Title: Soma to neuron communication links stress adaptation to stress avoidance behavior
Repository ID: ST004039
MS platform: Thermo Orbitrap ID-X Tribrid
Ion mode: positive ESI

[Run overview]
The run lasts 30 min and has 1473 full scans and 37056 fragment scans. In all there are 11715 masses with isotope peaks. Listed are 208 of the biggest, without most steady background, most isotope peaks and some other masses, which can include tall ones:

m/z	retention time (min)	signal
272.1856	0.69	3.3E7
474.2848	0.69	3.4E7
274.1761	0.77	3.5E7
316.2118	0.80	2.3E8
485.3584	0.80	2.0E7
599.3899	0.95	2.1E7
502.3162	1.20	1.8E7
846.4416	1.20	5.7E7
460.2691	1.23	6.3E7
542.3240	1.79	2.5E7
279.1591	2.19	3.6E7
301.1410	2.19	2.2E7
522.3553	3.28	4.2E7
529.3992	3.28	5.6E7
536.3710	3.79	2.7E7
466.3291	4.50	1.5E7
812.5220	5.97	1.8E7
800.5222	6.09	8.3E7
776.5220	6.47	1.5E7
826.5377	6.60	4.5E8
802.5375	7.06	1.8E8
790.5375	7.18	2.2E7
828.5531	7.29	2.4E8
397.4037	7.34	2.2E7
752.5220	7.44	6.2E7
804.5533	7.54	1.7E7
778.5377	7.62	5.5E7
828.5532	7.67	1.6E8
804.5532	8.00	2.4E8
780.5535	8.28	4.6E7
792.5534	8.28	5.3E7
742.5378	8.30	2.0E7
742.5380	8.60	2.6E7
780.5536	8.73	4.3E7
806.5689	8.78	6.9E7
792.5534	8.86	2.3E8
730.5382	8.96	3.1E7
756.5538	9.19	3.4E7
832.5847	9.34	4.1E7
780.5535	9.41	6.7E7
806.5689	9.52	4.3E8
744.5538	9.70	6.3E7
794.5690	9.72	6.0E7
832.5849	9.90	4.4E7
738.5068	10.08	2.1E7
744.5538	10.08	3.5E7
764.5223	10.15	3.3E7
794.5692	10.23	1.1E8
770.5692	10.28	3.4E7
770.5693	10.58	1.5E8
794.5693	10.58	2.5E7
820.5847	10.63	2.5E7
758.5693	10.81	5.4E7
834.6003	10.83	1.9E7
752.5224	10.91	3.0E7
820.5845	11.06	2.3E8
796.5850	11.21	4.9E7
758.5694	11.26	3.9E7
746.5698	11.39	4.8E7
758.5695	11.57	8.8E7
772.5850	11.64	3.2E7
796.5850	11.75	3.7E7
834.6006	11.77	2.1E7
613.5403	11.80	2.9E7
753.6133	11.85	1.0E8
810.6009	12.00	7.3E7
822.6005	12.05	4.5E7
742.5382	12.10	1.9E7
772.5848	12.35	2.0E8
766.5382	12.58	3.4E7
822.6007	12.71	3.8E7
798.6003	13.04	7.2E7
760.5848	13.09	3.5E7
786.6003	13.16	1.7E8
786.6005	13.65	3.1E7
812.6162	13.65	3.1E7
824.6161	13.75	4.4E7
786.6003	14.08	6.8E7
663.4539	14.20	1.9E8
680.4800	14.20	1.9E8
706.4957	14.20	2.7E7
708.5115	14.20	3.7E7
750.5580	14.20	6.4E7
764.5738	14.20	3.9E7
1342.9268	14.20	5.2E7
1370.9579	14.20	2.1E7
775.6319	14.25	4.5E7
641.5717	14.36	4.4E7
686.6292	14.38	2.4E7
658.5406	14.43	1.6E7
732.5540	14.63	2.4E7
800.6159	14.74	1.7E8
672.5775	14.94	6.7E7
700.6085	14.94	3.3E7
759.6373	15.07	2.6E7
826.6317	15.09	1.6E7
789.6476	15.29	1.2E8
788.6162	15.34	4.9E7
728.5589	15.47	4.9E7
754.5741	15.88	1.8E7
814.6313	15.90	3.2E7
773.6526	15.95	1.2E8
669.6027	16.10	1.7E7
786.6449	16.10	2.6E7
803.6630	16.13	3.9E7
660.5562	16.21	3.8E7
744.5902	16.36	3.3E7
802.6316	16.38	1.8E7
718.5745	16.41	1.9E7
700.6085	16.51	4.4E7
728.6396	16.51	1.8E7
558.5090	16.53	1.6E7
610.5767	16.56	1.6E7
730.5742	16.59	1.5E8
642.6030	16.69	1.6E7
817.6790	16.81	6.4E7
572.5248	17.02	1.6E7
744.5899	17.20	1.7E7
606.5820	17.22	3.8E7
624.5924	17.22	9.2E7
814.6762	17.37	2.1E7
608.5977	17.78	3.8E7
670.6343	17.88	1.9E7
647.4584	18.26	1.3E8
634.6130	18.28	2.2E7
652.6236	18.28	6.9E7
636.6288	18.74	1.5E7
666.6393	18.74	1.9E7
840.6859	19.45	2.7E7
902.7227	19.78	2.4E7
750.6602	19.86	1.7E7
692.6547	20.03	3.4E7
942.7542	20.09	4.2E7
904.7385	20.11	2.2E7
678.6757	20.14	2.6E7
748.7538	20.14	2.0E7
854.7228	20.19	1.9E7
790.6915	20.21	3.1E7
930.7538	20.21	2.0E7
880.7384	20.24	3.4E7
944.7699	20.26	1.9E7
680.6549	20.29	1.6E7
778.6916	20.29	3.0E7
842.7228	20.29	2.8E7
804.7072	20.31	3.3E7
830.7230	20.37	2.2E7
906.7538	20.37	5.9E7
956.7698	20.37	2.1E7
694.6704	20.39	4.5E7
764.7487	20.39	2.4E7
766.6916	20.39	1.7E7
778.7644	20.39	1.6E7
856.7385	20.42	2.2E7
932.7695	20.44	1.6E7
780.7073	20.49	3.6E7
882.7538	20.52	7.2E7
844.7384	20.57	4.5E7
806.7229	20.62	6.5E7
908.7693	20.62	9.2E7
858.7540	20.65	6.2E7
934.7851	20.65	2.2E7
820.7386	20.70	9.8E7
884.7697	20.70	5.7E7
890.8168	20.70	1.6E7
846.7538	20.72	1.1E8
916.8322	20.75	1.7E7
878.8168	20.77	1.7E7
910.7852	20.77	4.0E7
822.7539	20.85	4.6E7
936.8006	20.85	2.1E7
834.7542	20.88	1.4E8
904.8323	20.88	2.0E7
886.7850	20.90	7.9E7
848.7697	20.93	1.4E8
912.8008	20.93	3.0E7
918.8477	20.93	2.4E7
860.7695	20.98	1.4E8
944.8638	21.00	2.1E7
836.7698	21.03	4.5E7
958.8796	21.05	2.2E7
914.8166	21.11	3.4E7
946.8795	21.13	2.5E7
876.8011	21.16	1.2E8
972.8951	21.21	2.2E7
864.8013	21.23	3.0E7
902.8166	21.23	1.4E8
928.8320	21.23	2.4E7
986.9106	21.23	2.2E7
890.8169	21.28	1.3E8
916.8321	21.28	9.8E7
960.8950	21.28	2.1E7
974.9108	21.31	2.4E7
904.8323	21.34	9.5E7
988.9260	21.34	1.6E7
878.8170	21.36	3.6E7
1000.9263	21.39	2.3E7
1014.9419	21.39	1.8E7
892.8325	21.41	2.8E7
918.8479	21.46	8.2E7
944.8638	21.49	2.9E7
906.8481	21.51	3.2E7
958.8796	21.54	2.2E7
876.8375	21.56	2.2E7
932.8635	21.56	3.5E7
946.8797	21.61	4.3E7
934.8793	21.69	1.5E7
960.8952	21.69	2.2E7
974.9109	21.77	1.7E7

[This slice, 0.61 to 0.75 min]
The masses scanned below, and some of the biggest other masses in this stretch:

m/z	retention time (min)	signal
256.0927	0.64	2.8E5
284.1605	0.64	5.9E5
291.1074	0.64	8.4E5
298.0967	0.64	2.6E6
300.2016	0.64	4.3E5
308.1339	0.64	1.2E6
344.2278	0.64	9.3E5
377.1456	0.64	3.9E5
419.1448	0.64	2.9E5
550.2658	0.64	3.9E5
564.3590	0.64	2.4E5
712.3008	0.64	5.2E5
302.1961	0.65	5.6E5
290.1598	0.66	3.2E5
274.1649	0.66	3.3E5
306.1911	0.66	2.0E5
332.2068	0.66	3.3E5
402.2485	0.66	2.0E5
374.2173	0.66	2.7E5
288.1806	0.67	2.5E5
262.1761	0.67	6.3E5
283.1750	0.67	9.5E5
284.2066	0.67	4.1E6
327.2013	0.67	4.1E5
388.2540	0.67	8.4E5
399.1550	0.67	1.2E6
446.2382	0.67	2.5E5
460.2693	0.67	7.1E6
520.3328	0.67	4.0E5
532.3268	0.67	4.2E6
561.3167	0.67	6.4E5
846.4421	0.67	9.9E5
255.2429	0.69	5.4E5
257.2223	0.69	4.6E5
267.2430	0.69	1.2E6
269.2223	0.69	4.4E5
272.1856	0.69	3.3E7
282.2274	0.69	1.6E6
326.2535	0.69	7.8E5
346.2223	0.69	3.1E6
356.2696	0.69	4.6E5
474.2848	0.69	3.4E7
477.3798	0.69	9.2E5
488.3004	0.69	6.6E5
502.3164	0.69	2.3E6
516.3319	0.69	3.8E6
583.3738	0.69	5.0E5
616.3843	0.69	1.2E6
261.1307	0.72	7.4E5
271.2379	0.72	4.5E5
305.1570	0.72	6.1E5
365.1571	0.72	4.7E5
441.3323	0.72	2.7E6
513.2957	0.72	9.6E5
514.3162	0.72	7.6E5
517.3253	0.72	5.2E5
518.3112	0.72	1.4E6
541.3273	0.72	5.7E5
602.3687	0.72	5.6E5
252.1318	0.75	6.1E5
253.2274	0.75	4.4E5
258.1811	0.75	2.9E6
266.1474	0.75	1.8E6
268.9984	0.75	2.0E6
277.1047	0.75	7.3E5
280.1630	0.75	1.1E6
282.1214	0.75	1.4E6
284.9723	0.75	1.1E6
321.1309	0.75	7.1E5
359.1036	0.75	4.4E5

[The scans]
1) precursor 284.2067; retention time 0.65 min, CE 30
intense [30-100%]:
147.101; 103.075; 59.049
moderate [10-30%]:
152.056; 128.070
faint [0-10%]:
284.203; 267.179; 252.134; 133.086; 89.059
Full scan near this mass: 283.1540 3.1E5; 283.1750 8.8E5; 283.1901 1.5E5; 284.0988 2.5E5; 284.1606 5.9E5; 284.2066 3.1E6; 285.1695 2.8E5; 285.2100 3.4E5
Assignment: Composition C12H30NO6+; not identified further. (p = 1.00). Likely class: Organooxygen compounds.
Annotated peaks: 284.203 = C12H30NO6+ precursor | 267.179 = C12H27O6+ (NH3 lost) | 147.101 = C7H15O3+ | 133.086 = C6H13O3+ | 103.075 = C5H11O2+ | 89.059 = C4H9O2+ | 59.049 = C3H7O+

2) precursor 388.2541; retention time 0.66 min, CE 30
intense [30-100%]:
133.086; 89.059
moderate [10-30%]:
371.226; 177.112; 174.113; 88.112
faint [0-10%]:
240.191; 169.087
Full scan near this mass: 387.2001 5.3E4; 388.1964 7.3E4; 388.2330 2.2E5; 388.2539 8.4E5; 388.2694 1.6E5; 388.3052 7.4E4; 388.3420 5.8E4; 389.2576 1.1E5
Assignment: Composition C16H38NO9+; not identified further. (p = 1.00).
Annotated peaks: 371.226 = C16H35O9+ (NH3 lost) | 177.112 = C8H17O4+ | 174.113 = C8H16NO3+ | 133.086 = C6H13O3+ | 89.059 = C4H9O2+

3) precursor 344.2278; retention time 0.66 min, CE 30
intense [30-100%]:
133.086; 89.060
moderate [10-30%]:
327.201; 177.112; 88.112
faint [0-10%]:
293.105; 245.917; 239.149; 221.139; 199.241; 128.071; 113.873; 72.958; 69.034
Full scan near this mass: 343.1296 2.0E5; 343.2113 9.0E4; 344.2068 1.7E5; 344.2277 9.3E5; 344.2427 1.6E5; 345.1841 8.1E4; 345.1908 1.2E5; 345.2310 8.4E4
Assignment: Best structure, with high confidence: heptaethylene glycol, OCCOCCOCCOCCOCCOCCOCCO (C14H30O8, [M+NH4]+). (p = 0.94). Likely class: Organooxygen compounds.
Annotated peaks: 327.201 = C14H31O8+ (NH3 lost) | 239.149 = C10H23O6+ (*OCCOCCOCCOCCOCCO) | 177.112 = C8H17O4+ (*CCOCCOCCOCCO) | 133.086 = C6H13O3+ (*CCOCCOCCO) | 89.060 = C4H9O2+ (*CCOCCO) | 69.034 = C4H5O+
Ranked candidates for C14H30O8 [M+NH4]+: heptaethylene glycol, OCCOCCOCCOCCOCCOCCOCCO, p=94% | other, p=6%

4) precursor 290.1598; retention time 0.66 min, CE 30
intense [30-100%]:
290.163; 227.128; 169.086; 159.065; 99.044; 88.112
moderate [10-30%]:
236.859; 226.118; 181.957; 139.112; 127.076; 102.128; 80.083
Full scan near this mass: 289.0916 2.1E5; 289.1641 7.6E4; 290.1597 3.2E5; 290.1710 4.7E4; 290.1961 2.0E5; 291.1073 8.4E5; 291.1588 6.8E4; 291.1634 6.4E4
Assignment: Tentative composition C13H24NO6+. (p = 0.55).
Annotated peaks: 227.128 = C12H19O4+ (CH5NO2 lost) | 169.086 = C9H13O3+ (C4H11NO3 lost) | 159.065 = C7H11O4+ (C6H13NO2 lost) | 139.112 = C9H15O+ (C4H9NO5 lost) | 127.076 = C7H11O2+ (C6H13NO4 lost) | 102.128 = C6H16N+ (C7H8O6 lost) | 99.044 = C5H7O2+ (C8H17NO4 lost) | 88.112 = C5H14N+

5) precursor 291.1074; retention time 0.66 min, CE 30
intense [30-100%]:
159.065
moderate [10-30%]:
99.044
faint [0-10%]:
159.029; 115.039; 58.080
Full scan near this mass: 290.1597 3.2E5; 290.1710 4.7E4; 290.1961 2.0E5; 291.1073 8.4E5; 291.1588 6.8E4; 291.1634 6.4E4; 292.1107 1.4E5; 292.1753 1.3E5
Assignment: Likely formula C12H18O8 ([M+H]+, ion C12H19O8+). (p = 0.94).
Annotated peaks: 159.065 = C7H11O4+ (C5H8O4 lost) | 159.029 = C6H7O5+ (C6H12O3 lost) | 99.044 = C5H7O2+ (C7H12O6 lost)

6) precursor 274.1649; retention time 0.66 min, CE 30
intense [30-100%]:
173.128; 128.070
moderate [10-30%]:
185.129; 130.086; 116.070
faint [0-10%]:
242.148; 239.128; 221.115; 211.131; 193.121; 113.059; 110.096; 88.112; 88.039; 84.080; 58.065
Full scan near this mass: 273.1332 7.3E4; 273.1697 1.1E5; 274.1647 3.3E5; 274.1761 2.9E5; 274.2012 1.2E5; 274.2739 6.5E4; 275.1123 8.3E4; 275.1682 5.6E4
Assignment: By mass alone: 130.086 C6H12NO2+, 128.070 C6H10NO2+, 116.070 C5H10NO2+, 88.112 C5H14N+, 58.065 C3H8N+. The spectrum may be mixed.

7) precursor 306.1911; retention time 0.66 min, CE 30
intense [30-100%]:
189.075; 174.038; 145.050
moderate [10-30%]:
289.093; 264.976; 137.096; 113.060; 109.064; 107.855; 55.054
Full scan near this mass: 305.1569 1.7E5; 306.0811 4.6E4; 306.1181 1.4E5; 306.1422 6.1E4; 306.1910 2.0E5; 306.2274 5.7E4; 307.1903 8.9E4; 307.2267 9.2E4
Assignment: Composition C14H28NO6+; not identified further. (p = 0.93).
Annotated peaks: 189.075 = C8H13O5+ (C6H15NO lost) | 145.050 = C6H9O4+ (C8H19NO2 lost) | 137.096 = C9H13O+ | 113.060 = C6H9O2+ (C8H19NO4 lost) | 109.064 = C7H9O+ | 55.054 = C4H7+

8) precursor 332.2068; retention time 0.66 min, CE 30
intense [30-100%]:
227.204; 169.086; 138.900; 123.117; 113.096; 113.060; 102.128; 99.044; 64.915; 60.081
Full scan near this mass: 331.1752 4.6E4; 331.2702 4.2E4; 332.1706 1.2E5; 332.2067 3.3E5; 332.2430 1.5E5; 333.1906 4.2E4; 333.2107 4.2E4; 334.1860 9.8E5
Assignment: Tentative composition C16H30NO6+. A better scan would help confirm this. (p = 0.88).
Annotated peaks: 169.086 = C9H13O3+ (C7H17NO3 lost) | 123.117 = C9H15+ | 113.096 = C7H13O+ | 113.060 = C6H9O2+ | 102.128 = C6H16N+ | 99.044 = C5H7O2+ | 60.081 = C3H10N+

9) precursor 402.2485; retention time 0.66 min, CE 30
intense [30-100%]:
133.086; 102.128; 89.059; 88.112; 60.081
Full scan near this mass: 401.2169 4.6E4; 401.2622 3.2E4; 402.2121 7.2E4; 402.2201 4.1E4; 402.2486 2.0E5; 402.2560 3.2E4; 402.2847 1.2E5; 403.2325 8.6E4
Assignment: Tentative composition C20H36NO7+. Another ion of the same compound would help confirm this. (p = 0.85) The spectrum may be mixed.
Annotated peaks: 133.086 = C6H13O3+ | 102.128 = C6H16N+ | 89.059 = C4H9O2+ | 88.112 = C5H14N+ | 60.081 = C3H10N+

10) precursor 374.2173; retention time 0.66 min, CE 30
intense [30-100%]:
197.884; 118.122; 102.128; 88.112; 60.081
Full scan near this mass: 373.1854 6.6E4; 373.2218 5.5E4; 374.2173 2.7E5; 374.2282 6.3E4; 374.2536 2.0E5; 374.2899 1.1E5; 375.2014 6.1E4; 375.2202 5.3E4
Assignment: Tentative composition C18H32NO7+. (p = 0.85) The spectrum may be mixed.
Annotated peaks: 118.122 = C6H16NO+ | 102.128 = C6H16N+ | 88.112 = C5H14N+ | 60.081 = C3H10N+

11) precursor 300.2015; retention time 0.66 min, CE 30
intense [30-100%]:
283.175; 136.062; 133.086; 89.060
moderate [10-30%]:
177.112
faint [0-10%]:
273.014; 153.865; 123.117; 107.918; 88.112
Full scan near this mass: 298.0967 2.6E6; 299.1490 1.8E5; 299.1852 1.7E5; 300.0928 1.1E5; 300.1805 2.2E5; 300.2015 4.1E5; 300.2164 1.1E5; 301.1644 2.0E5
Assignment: Best structure, with high confidence: Hexaethylene glycol, OCCOCCOCCOCCOCCOCCO (C12H26O7, [M+NH4]+). (p = 0.91).
Annotated peaks: 283.175 = C12H27O7+ (NH3 lost) | 133.086 = C6H13O3+ (*CCOCCOCCO) | 123.117 = C9H15+ | 89.060 = C4H9O2+ (*CCOCCO)
Ranked candidates for C12H26O7 [M+NH4]+: Hexaethylene glycol, OCCOCCOCCOCCOCCOCCO, p=91% | other, p=9%

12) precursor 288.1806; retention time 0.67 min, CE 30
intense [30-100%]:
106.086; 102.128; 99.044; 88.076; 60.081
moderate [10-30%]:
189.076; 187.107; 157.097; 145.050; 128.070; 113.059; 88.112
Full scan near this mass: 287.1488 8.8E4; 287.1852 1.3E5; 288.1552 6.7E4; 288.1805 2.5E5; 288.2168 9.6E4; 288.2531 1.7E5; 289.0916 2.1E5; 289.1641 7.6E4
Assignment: Tentative composition C14H26NO5+. (p = 0.69) The spectrum may be mixed.
Annotated peaks: 189.076 = C8H13O5+ (C6H13N lost) | 145.050 = C6H9O4+ (C8H17NO lost) | 128.070 = C6H10NO2+ (C8H16O3 lost) | 113.059 = C6H9O2+ (C8H17NO3 lost) | 106.086 = C4H12NO2+ (C10H14O3 lost) | 102.128 = C6H16N+ (C8H10O5 lost) | 99.044 = C5H7O2+ (C9H19NO3 lost) | 88.112 = C5H14N+ | 88.076 = C4H10NO+ | 60.081 = C3H10N+

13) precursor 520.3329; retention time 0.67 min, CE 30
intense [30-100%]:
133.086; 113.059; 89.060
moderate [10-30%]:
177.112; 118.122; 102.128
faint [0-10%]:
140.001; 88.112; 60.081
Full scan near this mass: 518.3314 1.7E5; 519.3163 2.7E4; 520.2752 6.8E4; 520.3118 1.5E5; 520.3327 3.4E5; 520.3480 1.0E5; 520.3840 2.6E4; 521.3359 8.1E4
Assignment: Composition C22H50NO12+; not identified further. (p = 0.98). Likely class: Organooxygen compounds.
Annotated peaks: 177.112 = C8H17O4+ | 133.086 = C6H13O3+ | 113.059 = C6H9O2+ | 89.060 = C4H9O2+

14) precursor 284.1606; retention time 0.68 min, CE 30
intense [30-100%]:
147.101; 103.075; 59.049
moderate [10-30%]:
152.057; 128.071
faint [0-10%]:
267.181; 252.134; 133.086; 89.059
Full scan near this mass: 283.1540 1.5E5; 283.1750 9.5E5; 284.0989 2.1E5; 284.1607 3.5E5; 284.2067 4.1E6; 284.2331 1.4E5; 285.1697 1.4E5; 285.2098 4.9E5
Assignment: By mass alone: 147.101 C7H15O3+, 133.086 C6H13O3+, 128.071 C6H10NO2+, 103.075 C5H11O2+, 59.049 C3H7O+. The spectrum may be mixed.

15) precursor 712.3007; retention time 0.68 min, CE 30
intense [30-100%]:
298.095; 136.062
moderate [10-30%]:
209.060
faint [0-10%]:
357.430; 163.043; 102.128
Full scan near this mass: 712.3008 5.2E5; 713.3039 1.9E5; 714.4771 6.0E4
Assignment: By mass alone: 136.062 C5H6N5+, 102.128 C6H16N+. Possible markers: 136.062 (protonated adenine).

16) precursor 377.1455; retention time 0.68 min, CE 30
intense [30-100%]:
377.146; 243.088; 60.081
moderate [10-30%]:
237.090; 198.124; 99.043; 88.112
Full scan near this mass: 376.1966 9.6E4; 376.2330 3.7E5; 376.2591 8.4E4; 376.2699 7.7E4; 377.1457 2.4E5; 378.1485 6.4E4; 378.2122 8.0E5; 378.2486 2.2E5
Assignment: [M+H]+ of C17H20N4O6; best candidate, uncertain: Riboflavin, Cc1cc2nc3c(=O)[nH]c(=O)nc-3n(CC(O)C(O)C(O)CO)c2cc1C. (p = 0.64).
Annotated peaks: 377.146 = C17H21N4O6+ precursor | 243.088 = C12H11N4O2+ (C5H10O4 lost) | 198.124 = C9H16N3O2+ (C8H5NO4 lost) | 99.043 = C5H7O2+ | 88.112 = C5H14N+ | 60.081 = C3H10N+
Ranked candidates for C17H20N4O6 [M+H]+: Riboflavin, Cc1cc2nc3c(=O)[nH]c(=O)nc-3n(CC(O)C(O)C(O)CO)c2cc1C, p=64% | Cc1ccc2c(nc3c(=O)[nH]c(=O)nc-3n2CC(O)C(O)C(O)CO)c1C, p=6% | other, p=30%

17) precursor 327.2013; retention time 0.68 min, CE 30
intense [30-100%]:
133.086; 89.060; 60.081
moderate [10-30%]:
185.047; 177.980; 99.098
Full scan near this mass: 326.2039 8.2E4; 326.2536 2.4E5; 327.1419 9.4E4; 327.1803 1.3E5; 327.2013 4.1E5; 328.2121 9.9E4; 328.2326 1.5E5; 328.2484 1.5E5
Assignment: Elutes with scan 3, and together they fit one molecule, C14H30O8, as [M+NH4]+ there and [M+H]+ here. So this ion is probably C14H31O8+.
Annotated peaks: 133.086 = C6H13O3+ (C8H18O5 lost) | 89.060 = C4H9O2+

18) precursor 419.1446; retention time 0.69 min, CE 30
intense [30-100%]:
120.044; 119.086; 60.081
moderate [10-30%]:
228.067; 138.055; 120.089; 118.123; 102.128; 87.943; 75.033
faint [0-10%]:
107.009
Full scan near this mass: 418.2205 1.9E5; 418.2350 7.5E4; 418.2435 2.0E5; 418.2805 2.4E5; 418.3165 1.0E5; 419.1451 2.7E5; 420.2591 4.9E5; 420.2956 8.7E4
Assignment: Tentative formulas, best first: C20H23N2O8+, score 0.77. Top candidate: [M+H]+ of C20H22N2O8. If C20H23N2O8+: fragment formulas: 138.055 C7H8NO2+, 120.044 C7H6NO+, 119.086 C9H11+, 118.123 C6H16NO+, 102.128 C6H16N+, 60.081 C3H10N+.

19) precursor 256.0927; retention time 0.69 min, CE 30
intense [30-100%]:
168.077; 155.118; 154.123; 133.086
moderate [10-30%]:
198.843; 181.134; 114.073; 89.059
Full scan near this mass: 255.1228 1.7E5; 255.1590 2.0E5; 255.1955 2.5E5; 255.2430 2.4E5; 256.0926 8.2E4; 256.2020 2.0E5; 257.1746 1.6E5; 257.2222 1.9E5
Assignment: Composition C10H14N3O5+; not identified further. A better scan would help confirm this. The spectrum may be mixed.

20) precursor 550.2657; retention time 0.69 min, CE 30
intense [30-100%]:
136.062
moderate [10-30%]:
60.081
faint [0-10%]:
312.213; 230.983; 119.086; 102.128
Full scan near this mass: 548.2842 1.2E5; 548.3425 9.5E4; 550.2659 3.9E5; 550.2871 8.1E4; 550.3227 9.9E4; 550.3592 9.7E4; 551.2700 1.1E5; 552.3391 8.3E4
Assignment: By mass alone: 136.062 C5H6N5+, 119.086 C9H11+, 102.128 C6H16N+, 60.081 C3H10N+. Possible markers: 136.062 (protonated adenine). Tentative formulas, best first: C29H36N5O6+, score 0.29.

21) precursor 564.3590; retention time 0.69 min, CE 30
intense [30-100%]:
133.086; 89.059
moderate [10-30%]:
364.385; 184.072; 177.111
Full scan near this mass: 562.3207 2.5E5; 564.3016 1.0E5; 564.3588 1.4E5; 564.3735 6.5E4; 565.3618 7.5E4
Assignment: [M+NH4]+ of C24H50O13; best candidate, uncertain: dodecaethylene glycol, OCCOCCOCCOCCOCCOCCOCCOCCOCCOCCOCCOCCO. (p = 0.60) Likely class: Organooxygen compounds. The spectrum may be mixed.
Annotated peaks: 177.111 = C8H17O4+ | 133.086 = C6H13O3+ | 89.059 = C4H9O2+
Ranked candidates for C24H50O13 [M+NH4]+: dodecaethylene glycol, OCCOCCOCCOCCOCCOCCOCCOCCOCCOCCOCCOCCO, p=60% | other, p=40%

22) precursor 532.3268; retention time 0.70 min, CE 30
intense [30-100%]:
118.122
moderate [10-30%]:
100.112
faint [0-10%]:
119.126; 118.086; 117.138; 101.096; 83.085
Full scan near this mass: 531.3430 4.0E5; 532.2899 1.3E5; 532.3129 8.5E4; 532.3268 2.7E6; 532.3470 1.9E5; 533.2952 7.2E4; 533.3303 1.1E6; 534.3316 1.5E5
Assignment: Tentative composition C30H46NO7+. Another ion of the same compound would help confirm this. (p = 0.59).
Annotated peaks: 118.122 = C6H16NO+ | 118.086 = C5H12NO2+ | 100.112 = C6H14N+

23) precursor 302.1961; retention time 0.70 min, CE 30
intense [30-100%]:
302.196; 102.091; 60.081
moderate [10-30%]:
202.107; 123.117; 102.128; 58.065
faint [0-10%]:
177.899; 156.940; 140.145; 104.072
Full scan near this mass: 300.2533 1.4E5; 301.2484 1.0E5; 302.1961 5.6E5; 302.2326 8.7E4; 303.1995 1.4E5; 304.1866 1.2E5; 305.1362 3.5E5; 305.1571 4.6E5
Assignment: Tentative composition C15H28NO5+. (p = 0.79).
Annotated peaks: 302.196 = C15H28NO5+ precursor | 202.107 = C9H16NO4+ (C6H12O lost) | 123.117 = C9H15+ (C6H13NO5 lost) | 102.128 = C6H16N+ | 102.091 = C5H12NO+ | 60.081 = C3H10N+ | 58.065 = C3H8N+
Ranked candidates for C15H27NO5 [M+H]+: (3-carboxy-2-hydroxy-4,5-dioxoundecyl)-trimethylazanium, CCCCCCC(=O)C(=O)C(C(=O)[O-])C(O)C[N+](C)(C)C, p=10% | CC1(C)CC(OC(=O)CCC(=O)O)CC(C)(C)N1CCO, p=6% | CCON1C(C)(C)CC(OC(=O)CCC(=O)O)CC1(C)C, p=4% | other, p=80%

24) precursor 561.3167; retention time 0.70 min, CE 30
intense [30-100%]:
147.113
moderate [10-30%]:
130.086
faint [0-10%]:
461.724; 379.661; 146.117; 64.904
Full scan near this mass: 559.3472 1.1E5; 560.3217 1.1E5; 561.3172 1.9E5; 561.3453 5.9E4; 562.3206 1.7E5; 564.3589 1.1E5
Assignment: By mass alone: 147.113 C6H15N2O2+, 130.086 C6H12NO2+.

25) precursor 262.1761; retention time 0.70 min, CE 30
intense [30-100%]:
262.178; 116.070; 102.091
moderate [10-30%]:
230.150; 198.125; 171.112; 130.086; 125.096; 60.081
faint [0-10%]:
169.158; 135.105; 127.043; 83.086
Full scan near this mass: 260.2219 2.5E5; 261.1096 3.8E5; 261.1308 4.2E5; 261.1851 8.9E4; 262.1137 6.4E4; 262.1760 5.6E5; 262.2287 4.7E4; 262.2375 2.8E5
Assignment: Losses from the precursor: CH4O to 230.150, C3H9NO2 to 171.112. Tentative formulas, best first: C11H24N3O4+, score 0.72. If C11H24N3O4+: fragments: 230.150 C10H20N3O3+, 171.112 C8H15N2O2+, 130.086 C6H12NO2+, 125.096 C8H13O+, 116.070 C5H10NO2+, 102.091 C5H12NO+, 83.086 C6H11+, 60.081 C3H10N+.

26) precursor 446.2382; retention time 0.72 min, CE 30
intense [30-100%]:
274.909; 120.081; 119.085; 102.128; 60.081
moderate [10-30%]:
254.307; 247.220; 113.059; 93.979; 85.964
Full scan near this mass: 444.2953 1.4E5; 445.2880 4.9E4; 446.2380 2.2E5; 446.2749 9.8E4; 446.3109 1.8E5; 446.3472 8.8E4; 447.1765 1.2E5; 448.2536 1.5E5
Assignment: By mass alone: 119.085 C9H11+, 102.128 C6H16N+, 60.081 C3H10N+. Tentative formulas, best first: C21H36NO9+, score 0.14. The spectrum may be mixed.

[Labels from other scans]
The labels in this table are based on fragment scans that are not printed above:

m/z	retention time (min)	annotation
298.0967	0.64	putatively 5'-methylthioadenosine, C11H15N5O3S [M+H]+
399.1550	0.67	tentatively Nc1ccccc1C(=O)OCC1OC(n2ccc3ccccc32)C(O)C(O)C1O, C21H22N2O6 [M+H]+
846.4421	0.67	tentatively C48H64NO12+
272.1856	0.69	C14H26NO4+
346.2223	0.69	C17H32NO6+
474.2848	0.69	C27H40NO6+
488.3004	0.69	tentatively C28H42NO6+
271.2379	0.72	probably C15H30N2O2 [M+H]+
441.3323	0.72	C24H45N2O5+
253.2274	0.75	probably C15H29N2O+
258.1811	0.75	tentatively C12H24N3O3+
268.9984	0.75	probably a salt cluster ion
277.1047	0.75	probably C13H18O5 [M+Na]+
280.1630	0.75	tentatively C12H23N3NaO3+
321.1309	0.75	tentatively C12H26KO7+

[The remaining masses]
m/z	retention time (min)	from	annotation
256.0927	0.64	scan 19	probably C10H14N3O5+ (the spectrum may be mixed)
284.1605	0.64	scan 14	unlabelled
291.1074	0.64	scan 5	probably C12H18O8 [M+H]+
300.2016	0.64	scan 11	Hexaethylene glycol, C12H26O7 [M+NH4]+, usually a lab contaminant
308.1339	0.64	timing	probably [M+NH4]+ of the molecule that gives 291.1074 (C12H18O8)
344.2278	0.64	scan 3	heptaethylene glycol, C14H30O8 [M+NH4]+, usually a lab contaminant
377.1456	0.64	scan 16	tentatively Riboflavin, C17H20N4O6 [M+H]+
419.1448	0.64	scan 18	unlabelled
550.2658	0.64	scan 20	unlabelled
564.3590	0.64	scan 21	tentatively dodecaethylene glycol, C24H50O13 [M+NH4]+ (the spectrum may be mixed), usually a lab contaminant
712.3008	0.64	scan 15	unlabelled
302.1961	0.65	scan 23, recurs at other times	tentatively C15H28NO5+ (perhaps background, or a peak's tail)
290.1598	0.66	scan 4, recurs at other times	tentatively C13H24NO6+ (perhaps background, or a peak's tail)
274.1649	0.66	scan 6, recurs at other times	unlabelled (perhaps background, or a peak's tail)
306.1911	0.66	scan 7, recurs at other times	C14H28NO6+ (perhaps background, or a peak's tail)
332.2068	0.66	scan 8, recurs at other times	tentatively C16H30NO6+ (perhaps background, or a peak's tail)
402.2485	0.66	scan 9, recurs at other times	tentatively C20H36NO7+ (the spectrum may be mixed) (perhaps background, or a peak's tail)
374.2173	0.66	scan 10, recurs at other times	tentatively C18H32NO7+ (the spectrum may be mixed) (perhaps background, or a peak's tail)
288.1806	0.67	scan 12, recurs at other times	tentatively C14H26NO5+ (the spectrum may be mixed) (perhaps background, or a peak's tail)
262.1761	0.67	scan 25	unlabelled
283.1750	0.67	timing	probably [M+H]+ of the molecule that gives 300.2016 (Hexaethylene glycol), usually a lab contaminant
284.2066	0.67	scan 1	C12H30NO6+
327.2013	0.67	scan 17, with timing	probably [M+H]+ of the molecule that gives 344.2278 (heptaethylene glycol), usually a lab contaminant
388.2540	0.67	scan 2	C16H38NO9+
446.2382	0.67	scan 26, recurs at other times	unlabelled (perhaps background, or a peak's tail)
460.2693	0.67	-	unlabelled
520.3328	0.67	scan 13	C22H50NO12+
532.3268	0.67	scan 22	tentatively C30H46NO7+
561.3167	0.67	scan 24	unlabelled
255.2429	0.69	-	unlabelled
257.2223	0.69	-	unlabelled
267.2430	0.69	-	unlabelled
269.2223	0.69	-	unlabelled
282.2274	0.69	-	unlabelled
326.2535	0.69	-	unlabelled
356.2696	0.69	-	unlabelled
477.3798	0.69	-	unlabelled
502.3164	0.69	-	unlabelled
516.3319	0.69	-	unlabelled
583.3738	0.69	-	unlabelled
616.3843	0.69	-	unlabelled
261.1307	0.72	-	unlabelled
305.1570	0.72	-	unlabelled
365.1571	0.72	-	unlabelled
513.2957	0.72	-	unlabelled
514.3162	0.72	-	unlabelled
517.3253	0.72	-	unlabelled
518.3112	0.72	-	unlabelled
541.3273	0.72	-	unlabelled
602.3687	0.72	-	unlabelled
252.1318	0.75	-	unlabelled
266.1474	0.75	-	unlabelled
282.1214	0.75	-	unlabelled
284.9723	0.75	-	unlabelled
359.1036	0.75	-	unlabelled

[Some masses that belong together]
- At 0.64 min, 2 masses probably come from one molecule, heptaethylene glycol (C14H30O8), usually a lab contaminant: 344.2278 [M+NH4]+ and 327.2013 [M+H]+.
- At 0.64 min, 2 masses probably come from one molecule, Hexaethylene glycol (C12H26O7), usually a lab contaminant: 300.2016 [M+NH4]+ and 283.1750 [M+H]+.
- At 0.64 min, 2 masses probably come from one molecule, C12H18O8: 291.1074 [M+H]+ and 308.1339 [M+NH4]+.